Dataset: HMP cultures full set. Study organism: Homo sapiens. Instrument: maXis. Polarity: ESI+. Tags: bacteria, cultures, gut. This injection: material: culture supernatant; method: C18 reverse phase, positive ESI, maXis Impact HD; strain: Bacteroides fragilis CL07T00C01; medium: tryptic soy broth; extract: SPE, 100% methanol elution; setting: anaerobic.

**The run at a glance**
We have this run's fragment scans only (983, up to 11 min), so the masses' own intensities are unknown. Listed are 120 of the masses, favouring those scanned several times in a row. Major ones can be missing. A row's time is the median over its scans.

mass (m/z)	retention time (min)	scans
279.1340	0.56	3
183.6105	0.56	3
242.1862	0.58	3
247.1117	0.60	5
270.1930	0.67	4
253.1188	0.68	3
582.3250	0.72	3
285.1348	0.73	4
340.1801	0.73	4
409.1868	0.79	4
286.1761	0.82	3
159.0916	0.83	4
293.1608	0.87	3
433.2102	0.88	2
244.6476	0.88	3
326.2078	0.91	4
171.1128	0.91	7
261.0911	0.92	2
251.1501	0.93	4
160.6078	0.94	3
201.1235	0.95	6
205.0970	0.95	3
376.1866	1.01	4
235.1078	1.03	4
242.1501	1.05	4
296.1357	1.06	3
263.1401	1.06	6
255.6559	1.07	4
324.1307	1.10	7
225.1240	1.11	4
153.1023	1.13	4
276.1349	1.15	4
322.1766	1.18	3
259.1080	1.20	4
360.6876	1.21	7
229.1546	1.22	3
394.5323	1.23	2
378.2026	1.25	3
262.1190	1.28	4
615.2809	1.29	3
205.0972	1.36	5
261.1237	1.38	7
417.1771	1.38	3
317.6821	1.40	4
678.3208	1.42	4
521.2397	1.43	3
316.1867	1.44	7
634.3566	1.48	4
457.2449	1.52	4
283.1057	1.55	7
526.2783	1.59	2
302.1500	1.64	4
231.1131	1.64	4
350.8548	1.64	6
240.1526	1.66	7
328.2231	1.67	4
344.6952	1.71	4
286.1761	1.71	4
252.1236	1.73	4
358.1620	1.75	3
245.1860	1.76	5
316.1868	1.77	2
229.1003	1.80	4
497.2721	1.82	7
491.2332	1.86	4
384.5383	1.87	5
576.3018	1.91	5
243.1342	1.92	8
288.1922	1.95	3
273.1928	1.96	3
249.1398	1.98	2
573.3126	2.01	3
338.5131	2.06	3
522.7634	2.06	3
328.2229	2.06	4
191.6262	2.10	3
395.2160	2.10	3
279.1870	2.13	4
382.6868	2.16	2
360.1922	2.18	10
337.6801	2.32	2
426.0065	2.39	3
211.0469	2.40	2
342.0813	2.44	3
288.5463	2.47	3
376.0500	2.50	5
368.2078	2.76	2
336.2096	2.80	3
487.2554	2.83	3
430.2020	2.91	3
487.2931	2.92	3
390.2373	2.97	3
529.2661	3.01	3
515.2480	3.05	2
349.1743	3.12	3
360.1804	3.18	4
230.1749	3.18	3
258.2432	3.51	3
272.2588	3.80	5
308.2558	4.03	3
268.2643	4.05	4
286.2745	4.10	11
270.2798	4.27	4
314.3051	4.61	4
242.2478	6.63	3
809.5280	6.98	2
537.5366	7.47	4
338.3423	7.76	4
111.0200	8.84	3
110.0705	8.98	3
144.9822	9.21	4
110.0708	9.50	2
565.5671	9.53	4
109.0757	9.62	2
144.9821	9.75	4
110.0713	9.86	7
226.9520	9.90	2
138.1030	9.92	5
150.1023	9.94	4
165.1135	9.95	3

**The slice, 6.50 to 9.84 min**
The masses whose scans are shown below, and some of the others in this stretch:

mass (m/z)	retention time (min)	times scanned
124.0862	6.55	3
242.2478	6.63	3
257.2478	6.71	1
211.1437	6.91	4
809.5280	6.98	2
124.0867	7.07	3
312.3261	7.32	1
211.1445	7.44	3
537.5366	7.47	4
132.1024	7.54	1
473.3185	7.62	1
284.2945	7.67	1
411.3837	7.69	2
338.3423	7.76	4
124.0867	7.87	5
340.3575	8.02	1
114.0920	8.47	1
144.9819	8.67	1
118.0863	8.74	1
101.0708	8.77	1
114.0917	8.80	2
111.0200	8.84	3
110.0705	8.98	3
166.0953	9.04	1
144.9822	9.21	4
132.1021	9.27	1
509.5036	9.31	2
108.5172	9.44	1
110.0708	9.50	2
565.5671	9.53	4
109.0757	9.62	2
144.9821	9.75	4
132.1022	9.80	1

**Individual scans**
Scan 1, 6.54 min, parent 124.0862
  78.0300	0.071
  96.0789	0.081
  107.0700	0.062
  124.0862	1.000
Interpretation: The ion is C6H10N3+. This scan alone may not settle the call.

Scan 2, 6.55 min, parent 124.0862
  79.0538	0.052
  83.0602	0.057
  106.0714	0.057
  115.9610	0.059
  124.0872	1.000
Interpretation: The ion is C6H10N3+.

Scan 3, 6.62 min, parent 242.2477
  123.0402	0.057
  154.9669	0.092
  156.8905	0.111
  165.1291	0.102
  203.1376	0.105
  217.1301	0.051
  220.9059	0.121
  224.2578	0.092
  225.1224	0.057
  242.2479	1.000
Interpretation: Best ion formula, uncertain: C15H32NO+. This scan alone may not settle the call.

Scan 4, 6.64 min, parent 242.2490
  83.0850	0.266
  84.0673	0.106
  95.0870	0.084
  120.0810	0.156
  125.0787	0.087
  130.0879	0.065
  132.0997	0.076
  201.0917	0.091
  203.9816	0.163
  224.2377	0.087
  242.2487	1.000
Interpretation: Best ion formula, uncertain: C15H32NO+. This scan alone may not settle the call.

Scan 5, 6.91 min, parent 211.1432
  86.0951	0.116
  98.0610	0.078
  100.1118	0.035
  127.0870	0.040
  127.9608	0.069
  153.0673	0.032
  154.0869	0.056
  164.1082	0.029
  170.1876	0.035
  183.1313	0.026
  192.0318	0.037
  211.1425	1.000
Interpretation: Best ion formula, uncertain: C11H19N2O2+.

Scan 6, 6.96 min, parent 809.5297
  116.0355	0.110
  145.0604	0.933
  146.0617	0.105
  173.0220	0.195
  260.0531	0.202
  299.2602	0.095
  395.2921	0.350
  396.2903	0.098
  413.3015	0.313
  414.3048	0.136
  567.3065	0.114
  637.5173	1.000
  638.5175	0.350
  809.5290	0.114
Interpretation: C45H78O10P+; most likely C45H77O10P as [M+H]+. No structure assigned. Estimated probability 0.81. Class: Glycerophospholipids.
Fragment ions: 567.3065 C30H48O8P+; 809.5290 precursor

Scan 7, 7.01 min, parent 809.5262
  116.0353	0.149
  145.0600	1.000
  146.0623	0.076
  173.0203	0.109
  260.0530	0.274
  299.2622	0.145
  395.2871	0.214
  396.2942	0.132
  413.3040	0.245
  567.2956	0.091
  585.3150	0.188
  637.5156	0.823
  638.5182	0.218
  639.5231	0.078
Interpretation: Best ion formula, uncertain: C45H78O10P+.

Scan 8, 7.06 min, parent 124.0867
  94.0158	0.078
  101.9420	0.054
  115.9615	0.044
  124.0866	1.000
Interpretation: Best ion formula, uncertain: C6H10N3+.

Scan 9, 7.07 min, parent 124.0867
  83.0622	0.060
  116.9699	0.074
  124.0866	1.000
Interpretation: The ion is C6H10N3+. This scan alone may not settle the call.

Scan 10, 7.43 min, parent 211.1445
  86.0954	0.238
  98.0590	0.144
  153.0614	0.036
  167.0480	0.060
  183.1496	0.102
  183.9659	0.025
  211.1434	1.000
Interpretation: Tentatively Cyclo(proline-leucine), CC(C)CC1NC(=O)C2CCCN2C1=O or a related isomer (C11H18N2O2, [M+H]+). Estimated probability 0.50. Class: Carboxylic acids and derivatives.
Fragment ions: 86.0954 C5H12N+; 98.0590 C5H8NO+; 183.1496 C10H19N2O+ loss of CO; 211.1434 precursor
Structure candidates for C11H18N2O2 [M+H]+, most likely first: Cyclo(proline-leucine), CC(C)CC1NC(=O)C2CCCN2C1=O, p=0.46; something else, p=0.54

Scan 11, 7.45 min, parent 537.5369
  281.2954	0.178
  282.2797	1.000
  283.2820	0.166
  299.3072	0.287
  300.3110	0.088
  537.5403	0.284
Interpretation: Tentatively N-[2-(hexadecanoylamino)ethyl]hexadecanamide, CCCCCCCCCCCCCCCC(=O)NCCNC(=O)CCCCCCCCCCCCCCC or a related isomer (C34H68N2O2, [M+H]+). Estimated probability 0.67. Class: Fatty Acyls.
Fragment ions: 281.2954 C18H37N2+; 282.2797 C18H36NO+; 299.3072 C18H39N2O+

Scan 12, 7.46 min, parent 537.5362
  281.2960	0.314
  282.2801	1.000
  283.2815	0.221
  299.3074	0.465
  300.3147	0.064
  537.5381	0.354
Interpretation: Tentatively N-[2-(hexadecanoylamino)ethyl]hexadecanamide, CCCCCCCCCCCCCCCC(=O)NCCNC(=O)CCCCCCCCCCCCCCC or a related isomer (C34H68N2O2, [M+H]+). Estimated probability 0.63. Class: Fatty Acyls. This scan alone may not settle the call.
Fragment ions: 281.2960 C18H37N2+; 282.2801 C18H36NO+; 537.5381 precursor

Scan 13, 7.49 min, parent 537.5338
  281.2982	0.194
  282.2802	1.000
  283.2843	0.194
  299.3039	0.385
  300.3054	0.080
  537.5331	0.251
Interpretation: Tentatively N-[2-(hexadecanoylamino)ethyl]hexadecanamide, CCCCCCCCCCCCCCCC(=O)NCCNC(=O)CCCCCCCCCCCCCCC or a related isomer (C34H68N2O2, [M+H]+). Estimated probability 0.63. Class: Fatty Acyls. This scan alone may not settle the call.
Fragment ions: 282.2802 C18H36NO+; 299.3039 C18H39N2O+; 537.5331 precursor

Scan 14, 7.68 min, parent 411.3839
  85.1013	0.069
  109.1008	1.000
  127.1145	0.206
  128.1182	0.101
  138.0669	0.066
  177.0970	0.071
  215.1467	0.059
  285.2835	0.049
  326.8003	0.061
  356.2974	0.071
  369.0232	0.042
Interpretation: C26H51O3+; most likely C26H50O3 as [M+H]+. No structure assigned. This scan alone may not settle the call. Estimated probability 0.72.
Fragment ions: 85.1013 C6H13+; 109.1008 C8H13+
Structure candidates for C26H50O3 [M+H]+, most likely first: 4-(oxolan-2-yl)butan-2-yl octadecanoate, CCCCCCCCCCCCCCCCCC(=O)OC(C)CCC1CCCO1, p=0.08; octyl (Z,12R)-12-hydroxyoctadec-9-enoate, CCCCCCCCOC(=O)CCCCCCCC=CCC(O)CCCCCC, p=0.07; something else, p=0.85

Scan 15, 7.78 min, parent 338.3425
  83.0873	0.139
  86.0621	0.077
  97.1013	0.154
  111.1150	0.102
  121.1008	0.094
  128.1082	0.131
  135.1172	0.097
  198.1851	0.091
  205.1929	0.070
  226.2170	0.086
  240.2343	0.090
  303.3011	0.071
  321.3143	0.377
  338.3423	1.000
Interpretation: C22H44NO+; most likely C22H43NO as [M+H]+. No structure assigned. This scan alone may not settle the call. Estimated probability 0.93.
Fragment ions: 97.1013 C7H13+; 121.1008 C9H13+; 135.1172 C10H15+; 198.1851 C12H24NO+; 226.2170 C14H28NO+; 321.3143 C22H41O+ loss of NH3; 338.3423 precursor

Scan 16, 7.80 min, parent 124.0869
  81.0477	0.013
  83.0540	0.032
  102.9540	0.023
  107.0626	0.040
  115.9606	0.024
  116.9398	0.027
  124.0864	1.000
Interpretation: C6H10N3+; most likely C6H9N3 as [M+H]+. No structure assigned.

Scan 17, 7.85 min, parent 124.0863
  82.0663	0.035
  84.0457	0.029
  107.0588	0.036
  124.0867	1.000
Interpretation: The ion is C6H10N3+. This scan alone may not settle the call.

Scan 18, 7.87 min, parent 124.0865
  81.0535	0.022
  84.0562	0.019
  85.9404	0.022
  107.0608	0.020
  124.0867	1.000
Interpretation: C6H10N3+; most likely C6H9N3 as [M+H]+. No structure assigned.

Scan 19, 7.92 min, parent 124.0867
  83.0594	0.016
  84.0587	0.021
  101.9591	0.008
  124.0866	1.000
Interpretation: The ion is C6H10N3+.

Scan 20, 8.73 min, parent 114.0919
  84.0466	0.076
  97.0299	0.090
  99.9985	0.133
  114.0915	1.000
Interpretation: Best ion formula, uncertain: C6H12NO+.

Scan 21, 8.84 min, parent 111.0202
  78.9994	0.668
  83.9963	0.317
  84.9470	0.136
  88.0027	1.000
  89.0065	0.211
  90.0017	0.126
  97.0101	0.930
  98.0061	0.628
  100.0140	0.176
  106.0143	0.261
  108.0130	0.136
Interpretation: Best ion formula, uncertain: C2H8O3P+. This scan alone may not settle the call. Much of the strong signal is not assigned to this ion.

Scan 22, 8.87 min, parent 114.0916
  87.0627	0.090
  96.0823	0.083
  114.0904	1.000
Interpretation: The ion is C6H12NO+. This scan alone may not settle the call.

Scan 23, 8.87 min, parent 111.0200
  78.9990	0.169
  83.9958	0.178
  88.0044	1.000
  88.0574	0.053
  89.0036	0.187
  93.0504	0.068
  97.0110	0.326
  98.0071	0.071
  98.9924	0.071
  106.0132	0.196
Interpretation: Best ion formula, uncertain: C2H8O3P+. This scan alone may not settle the call. Much of the strong signal is not assigned to this ion.

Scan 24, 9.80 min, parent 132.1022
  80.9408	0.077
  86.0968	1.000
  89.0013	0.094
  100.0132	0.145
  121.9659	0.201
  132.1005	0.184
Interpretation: C6H14NO2+; most likely C6H13NO2 as [M+H]+. No structure assigned. Estimated probability 0.98. Class: Carboxylic acids and derivatives.
Fragment ions: 86.0968 C5H12N+ loss of CH2O2; 132.1005 precursor

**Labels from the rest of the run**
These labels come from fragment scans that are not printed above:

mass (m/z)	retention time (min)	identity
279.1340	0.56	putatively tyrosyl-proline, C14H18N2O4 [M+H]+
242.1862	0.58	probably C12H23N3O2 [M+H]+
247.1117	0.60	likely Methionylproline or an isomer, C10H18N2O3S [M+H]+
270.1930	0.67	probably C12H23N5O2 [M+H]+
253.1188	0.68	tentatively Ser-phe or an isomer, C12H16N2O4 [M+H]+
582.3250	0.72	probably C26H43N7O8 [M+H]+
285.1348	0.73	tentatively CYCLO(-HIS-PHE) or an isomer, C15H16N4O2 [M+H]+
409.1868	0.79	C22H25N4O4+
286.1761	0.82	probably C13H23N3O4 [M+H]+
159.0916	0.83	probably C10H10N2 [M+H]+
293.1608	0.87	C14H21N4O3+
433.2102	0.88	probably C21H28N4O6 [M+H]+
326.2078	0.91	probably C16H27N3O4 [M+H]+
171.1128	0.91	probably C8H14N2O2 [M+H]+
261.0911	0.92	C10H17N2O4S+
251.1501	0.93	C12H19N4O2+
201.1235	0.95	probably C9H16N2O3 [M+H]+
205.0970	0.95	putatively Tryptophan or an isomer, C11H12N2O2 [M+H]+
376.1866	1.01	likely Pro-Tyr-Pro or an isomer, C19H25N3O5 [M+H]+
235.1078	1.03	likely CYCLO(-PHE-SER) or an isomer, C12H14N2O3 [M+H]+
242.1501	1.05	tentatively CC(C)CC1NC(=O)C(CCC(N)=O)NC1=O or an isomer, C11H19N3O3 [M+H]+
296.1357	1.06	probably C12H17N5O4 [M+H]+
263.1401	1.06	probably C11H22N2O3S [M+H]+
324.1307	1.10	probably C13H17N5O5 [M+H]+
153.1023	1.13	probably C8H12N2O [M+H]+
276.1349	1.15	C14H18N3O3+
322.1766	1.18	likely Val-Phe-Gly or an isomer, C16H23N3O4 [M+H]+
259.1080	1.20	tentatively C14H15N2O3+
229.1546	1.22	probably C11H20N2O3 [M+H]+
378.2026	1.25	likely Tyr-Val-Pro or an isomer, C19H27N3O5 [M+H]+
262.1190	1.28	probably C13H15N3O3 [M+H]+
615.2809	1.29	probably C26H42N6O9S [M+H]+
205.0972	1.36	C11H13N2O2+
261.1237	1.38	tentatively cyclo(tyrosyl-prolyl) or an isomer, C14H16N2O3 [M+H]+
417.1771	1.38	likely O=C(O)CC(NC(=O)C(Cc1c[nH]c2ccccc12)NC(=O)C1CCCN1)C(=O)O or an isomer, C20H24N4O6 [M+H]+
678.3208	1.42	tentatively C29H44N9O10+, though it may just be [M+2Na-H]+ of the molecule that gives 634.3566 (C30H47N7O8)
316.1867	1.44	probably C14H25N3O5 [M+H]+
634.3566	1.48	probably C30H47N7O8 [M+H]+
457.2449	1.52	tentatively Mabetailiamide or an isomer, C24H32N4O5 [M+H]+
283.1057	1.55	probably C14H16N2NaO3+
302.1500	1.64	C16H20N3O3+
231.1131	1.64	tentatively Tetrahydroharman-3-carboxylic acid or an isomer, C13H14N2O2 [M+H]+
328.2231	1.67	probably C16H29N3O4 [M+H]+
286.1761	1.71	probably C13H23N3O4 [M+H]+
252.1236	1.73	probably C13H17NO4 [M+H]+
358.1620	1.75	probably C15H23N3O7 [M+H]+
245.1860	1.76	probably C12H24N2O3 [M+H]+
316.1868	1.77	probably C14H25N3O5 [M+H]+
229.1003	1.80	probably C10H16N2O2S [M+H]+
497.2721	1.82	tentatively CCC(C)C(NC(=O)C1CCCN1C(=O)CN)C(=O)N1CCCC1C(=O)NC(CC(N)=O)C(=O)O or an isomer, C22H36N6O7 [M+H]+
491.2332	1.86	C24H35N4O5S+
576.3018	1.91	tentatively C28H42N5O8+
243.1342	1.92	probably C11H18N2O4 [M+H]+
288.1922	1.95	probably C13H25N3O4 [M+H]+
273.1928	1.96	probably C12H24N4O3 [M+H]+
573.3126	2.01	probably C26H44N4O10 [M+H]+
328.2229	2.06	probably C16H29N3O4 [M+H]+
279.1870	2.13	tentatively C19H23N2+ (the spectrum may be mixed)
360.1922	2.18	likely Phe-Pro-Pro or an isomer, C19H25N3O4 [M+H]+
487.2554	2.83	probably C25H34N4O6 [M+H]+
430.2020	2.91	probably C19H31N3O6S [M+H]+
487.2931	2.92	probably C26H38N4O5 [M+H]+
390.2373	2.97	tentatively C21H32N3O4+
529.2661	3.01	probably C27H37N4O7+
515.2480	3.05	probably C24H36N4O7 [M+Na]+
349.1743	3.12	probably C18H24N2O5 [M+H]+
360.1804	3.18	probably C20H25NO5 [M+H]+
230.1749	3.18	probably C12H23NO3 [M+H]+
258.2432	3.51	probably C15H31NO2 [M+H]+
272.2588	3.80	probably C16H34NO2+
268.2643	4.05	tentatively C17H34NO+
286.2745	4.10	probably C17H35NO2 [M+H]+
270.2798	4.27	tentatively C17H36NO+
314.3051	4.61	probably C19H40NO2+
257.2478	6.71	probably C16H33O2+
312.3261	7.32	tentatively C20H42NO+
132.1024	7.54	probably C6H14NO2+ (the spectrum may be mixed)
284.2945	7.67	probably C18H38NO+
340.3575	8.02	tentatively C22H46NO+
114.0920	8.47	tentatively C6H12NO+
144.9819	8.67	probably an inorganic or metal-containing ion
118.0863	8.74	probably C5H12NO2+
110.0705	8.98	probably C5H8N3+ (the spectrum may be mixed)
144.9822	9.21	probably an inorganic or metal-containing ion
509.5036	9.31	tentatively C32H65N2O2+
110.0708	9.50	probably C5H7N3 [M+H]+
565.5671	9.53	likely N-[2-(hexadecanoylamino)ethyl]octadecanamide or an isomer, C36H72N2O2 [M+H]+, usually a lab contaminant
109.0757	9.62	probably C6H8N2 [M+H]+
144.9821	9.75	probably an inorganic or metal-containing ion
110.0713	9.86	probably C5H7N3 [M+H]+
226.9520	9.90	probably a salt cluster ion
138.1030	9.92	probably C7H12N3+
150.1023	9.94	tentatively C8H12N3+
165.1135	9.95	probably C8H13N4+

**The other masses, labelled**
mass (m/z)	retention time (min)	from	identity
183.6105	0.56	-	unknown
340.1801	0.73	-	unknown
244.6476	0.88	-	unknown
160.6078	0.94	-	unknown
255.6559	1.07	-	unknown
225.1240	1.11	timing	probably [M+H-NH3]+ of the molecule that gives 242.1501 (tentatively CC(C)CC1NC(=O)C(CCC(N)=O)NC1=O or an isomer)
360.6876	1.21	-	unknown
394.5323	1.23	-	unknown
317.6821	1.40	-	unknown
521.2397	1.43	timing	probably [2M+H]+ of the molecule that gives 261.1237 (tentatively cyclo(tyrosyl-prolyl) or an isomer)
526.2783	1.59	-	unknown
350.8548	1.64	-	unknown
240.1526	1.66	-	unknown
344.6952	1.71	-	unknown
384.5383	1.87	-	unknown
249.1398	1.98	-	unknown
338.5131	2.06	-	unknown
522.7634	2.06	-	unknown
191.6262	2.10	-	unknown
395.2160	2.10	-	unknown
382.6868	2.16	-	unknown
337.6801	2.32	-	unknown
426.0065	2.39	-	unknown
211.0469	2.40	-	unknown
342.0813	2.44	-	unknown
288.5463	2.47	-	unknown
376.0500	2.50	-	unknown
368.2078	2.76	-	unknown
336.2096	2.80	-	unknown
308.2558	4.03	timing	probably [M+Na]+ of the molecule that gives 286.2745 (C17H35NO2)
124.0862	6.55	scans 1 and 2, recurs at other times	probably C6H10N3+ (perhaps background, or a peak's tail)
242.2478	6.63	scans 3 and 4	tentatively C15H32NO+
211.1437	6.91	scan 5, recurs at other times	tentatively C11H19N2O2+ (perhaps background, or a peak's tail)
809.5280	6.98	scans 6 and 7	probably C45H77O10P [M+H]+
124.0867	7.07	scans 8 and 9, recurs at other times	tentatively C6H10N3+ (perhaps background, or a peak's tail)
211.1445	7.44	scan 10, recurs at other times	tentatively Cyclo(proline-leucine) or an isomer, C11H18N2O2 [M+H]+ (perhaps background, or a peak's tail)
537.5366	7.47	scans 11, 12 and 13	tentatively N-[2-(hexadecanoylamino)ethyl]hexadecanamide or an isomer, C34H68N2O2 [M+H]+, usually a lab contaminant
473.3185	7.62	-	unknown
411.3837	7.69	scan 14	probably C26H50O3 [M+H]+
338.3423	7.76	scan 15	probably C22H43NO [M+H]+
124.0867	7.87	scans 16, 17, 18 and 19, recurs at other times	probably C6H9N3 [M+H]+ (perhaps background, or a peak's tail)
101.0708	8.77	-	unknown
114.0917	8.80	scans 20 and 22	tentatively C6H12NO+
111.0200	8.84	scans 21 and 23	tentatively C2H8O3P+ (the spectrum may be mixed)
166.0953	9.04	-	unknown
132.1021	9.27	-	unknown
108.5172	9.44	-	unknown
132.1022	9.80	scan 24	probably C6H13NO2 [M+H]+

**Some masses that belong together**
- At 1.05 min, 2 masses probably come from one molecule, tentatively CC(C)CC1NC(=O)C(CCC(N)=O)NC1=O or an isomer (C11H19N3O3): 242.1501 [M+H]+ and 225.1240 [M+H-NH3]+.
- At 1.38 min, 2 masses probably come from one molecule, tentatively cyclo(tyrosyl-prolyl) or an isomer (C14H16N2O3): 261.1237 [M+H]+ and 521.2397 [2M+H]+.
- At 4.10 min, 2 masses probably come from one molecule, C17H35NO2: 286.2745 [M+H]+ and 308.2558 [M+Na]+.